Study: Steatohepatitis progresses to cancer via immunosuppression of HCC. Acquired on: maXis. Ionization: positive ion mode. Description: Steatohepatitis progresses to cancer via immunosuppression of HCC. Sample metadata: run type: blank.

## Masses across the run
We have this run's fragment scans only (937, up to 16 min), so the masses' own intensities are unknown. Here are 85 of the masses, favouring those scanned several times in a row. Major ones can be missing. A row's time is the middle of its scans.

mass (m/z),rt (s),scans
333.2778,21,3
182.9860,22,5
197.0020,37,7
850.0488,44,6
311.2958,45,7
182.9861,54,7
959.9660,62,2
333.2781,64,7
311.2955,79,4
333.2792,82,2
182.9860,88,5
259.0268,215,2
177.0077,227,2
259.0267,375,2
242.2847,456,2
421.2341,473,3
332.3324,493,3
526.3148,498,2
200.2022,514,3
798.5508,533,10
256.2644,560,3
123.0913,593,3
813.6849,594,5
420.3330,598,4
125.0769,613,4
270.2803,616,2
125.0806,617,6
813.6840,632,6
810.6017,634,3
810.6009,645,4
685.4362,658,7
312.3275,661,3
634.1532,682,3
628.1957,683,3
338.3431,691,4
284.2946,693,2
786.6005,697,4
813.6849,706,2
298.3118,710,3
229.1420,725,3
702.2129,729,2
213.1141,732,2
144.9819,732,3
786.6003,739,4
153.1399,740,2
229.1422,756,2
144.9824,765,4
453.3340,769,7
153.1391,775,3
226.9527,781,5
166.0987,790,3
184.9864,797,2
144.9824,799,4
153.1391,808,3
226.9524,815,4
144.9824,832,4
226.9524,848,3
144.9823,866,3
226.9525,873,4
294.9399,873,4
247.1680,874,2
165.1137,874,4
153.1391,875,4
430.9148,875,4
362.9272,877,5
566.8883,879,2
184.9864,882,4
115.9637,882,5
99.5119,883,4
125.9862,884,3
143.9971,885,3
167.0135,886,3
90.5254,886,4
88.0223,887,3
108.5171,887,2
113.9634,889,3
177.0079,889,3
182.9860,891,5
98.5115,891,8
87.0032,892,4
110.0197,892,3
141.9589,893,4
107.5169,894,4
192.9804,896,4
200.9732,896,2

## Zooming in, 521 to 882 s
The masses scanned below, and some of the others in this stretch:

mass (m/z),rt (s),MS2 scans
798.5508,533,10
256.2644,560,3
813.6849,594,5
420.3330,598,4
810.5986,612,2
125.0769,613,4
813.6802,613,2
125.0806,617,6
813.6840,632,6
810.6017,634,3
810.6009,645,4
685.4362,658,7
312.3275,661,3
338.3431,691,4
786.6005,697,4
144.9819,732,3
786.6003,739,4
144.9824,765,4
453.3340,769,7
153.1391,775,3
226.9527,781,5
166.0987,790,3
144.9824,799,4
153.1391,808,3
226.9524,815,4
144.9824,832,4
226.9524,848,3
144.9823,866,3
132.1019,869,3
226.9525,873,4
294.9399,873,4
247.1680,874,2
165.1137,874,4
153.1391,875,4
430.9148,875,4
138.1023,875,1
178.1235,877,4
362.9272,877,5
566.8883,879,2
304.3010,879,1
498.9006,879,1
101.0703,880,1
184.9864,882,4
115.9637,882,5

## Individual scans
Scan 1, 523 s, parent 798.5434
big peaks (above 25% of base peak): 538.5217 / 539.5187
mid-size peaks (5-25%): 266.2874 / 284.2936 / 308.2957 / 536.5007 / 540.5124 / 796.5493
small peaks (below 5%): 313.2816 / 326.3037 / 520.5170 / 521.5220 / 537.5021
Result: Probably PI-Cer 34:0;O3, C40H80NO12P, as [M+H]+. Estimated probability 0.71.
Peak formulas, by exact mass:
- 284.2936: C18H38NO+
- 308.2957: C20H38NO+
- 326.3037: C20H40NO2+
- 538.5217: C34H68NO3+
- 539.5187: C38H67O+
- 540.5124: C37H66NO+

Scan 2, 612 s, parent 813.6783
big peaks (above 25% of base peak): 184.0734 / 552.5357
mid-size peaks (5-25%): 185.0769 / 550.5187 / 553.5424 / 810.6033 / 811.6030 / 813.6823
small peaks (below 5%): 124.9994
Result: Probably SM 42:2;O2, C47H93N2O6P, as [M+H]+. Estimated probability 0.79.
Peak formulas, by exact mass:
- 184.0734: C5H15NO4P+
- 550.5187: C35H68NO3+
- 552.5357: C35H70NO3+
- 813.6823: C47H94N2O6P+ (precursor)

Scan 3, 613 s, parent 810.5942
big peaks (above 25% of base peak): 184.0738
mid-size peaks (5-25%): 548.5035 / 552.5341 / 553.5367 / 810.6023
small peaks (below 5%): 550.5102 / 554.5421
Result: Likely formula C46H84NO8P ([M+H]+, ion C46H85NO8P+). Estimated probability 0.74. Likely class: Glycerophospholipids.
Peak formulas, by exact mass:
- 548.5035: C35H66NO3+
- 552.5341: C35H70NO3+
- 810.6023: C46H85NO8P+ (precursor)

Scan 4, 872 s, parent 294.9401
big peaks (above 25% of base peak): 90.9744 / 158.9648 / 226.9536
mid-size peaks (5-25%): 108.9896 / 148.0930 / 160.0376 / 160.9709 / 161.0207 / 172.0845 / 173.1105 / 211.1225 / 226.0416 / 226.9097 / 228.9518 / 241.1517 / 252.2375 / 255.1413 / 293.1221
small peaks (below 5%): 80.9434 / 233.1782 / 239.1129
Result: Likely salt cluster ion. Estimated probability 0.80.

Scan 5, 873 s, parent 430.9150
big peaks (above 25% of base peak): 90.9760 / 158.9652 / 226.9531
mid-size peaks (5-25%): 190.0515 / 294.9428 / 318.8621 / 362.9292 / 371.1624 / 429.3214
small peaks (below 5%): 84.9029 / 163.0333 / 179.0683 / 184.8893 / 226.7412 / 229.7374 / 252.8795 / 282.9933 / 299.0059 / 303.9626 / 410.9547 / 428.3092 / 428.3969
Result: Likely salt cluster ion. Estimated probability 0.80.

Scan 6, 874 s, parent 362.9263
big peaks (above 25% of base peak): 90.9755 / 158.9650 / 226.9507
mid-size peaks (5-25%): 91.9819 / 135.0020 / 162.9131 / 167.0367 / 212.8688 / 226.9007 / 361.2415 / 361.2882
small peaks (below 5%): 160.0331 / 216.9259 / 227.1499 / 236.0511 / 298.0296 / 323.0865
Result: Likely salt cluster ion. Estimated probability 0.80.

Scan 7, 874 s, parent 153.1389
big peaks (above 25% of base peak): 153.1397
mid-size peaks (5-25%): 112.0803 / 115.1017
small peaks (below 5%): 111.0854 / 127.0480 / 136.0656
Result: Composition C9H17N2+; not identified further. This scan alone may not settle the call.

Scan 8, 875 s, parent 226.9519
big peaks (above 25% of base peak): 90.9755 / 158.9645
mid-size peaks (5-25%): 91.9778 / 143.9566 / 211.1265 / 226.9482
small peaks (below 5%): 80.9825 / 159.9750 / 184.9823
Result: Likely salt cluster ion. Estimated probability 0.97.

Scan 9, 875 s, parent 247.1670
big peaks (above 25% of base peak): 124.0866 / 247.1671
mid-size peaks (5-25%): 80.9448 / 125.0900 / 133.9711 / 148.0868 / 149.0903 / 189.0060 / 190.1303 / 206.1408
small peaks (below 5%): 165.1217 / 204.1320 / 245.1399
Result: Best ion formula, uncertain: C12H19N6+. This scan alone may not settle the call. Estimated probability 0.90.
Peak formulas, by exact mass:
- 124.0866: C6H10N3+
- 148.0868: C8H10N3+ (C4H9N3 lost)
- 206.1408: C10H16N5+ (C2H3N lost)
- 247.1671: C12H19N6+ (precursor)

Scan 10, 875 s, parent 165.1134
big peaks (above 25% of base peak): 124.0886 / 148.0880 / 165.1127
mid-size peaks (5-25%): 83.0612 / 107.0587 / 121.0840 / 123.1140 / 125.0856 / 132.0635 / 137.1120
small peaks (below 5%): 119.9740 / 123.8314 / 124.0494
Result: Composition C8H13N4+; not identified further. This scan alone may not settle the call.

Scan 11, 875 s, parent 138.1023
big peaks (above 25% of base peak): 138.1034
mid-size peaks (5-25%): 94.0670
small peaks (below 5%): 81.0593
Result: Composition C7H12N3+; not identified further. This scan alone may not settle the call.

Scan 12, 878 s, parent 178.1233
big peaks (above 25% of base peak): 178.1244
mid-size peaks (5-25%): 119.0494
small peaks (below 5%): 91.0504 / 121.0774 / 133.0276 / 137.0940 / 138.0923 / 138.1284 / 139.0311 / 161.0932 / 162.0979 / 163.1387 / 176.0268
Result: Best ion formula, uncertain: C11H16NO+. Estimated probability 0.55.
Peak formulas, by exact mass:
- 119.0494: C8H7O+ (C3H9N lost)
- 138.0923: C8H12NO+ (C3H4 lost)
- 178.1244: C11H16NO+ (precursor)

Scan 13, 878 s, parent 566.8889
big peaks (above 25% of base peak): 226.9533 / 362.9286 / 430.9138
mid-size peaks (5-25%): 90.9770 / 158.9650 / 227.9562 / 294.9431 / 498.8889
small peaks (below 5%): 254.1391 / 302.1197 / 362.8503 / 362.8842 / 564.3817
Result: Likely salt cluster ion. Estimated probability 0.80.

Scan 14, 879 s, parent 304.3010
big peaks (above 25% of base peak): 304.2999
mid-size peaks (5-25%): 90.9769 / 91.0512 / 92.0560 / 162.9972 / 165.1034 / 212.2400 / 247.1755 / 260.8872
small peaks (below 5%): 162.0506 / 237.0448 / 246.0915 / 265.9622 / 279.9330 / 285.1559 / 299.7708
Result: Best ion formula, uncertain: C21H38N+.

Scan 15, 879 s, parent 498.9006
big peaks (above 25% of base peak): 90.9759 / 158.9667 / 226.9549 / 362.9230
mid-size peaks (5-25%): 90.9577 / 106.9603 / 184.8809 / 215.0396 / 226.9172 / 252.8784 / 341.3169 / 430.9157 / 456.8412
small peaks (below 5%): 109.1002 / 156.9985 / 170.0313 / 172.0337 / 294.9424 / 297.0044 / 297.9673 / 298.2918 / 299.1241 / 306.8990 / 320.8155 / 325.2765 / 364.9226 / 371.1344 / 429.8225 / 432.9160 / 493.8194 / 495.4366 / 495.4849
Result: Likely salt cluster ion. Estimated probability 0.80.

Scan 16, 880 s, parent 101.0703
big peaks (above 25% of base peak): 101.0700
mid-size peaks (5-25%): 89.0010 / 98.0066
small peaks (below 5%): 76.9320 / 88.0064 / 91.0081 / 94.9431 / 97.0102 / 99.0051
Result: Best ion formula, uncertain: C4H9N2O+. This scan alone may not settle the call.

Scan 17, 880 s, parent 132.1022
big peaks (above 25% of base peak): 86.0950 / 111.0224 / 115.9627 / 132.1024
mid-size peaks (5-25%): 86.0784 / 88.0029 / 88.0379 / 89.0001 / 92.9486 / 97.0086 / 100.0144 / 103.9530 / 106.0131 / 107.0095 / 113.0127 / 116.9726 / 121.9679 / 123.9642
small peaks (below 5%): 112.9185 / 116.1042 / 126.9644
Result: Best ion formula, uncertain: C6H14NO2+. Some main peaks are unassigned, so the spectrum may be mixed.

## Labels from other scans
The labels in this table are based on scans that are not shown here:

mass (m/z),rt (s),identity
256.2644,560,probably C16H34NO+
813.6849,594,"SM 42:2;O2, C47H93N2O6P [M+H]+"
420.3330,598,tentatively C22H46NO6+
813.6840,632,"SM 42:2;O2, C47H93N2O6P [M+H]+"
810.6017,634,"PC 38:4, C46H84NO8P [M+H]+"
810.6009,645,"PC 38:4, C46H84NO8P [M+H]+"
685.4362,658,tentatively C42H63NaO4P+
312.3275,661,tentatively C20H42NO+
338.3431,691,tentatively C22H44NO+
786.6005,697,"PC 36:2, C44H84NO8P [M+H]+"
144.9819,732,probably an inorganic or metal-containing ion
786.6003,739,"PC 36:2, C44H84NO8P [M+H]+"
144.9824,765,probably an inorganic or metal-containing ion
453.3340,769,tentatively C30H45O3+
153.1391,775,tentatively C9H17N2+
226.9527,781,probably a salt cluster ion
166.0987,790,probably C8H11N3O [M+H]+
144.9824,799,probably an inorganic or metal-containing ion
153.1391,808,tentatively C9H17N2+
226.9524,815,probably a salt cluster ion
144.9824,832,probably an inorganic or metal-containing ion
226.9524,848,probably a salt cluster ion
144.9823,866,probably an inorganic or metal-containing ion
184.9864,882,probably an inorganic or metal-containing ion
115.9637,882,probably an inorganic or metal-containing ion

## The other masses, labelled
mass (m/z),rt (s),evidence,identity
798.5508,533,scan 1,"likely PI-Cer 34:0;O3, C40H80NO12P [M+H]+"
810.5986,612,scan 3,probably C46H84NO8P [M+H]+
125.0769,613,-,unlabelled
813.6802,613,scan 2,"likely SM 42:2;O2, C47H93N2O6P [M+H]+"
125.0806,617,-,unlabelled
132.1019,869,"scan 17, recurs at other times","tentatively C6H14NO2+ (the spectrum may be mixed) (perhaps background, or a peak's tail)"
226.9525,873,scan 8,probably a salt cluster ion
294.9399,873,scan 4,probably a salt cluster ion
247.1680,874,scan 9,tentatively C12H19N6+
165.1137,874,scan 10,probably C8H13N4+
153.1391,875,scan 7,probably C9H17N2+
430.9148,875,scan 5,probably a salt cluster ion
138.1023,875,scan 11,probably C7H12N3+
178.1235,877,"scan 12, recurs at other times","tentatively C11H16NO+ (perhaps background, or a peak's tail)"
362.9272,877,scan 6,probably a salt cluster ion
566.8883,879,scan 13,probably a salt cluster ion
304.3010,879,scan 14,tentatively C21H38N+
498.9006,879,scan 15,probably a salt cluster ion
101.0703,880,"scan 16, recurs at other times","tentatively C4H9N2O+ (perhaps background, or a peak's tail)"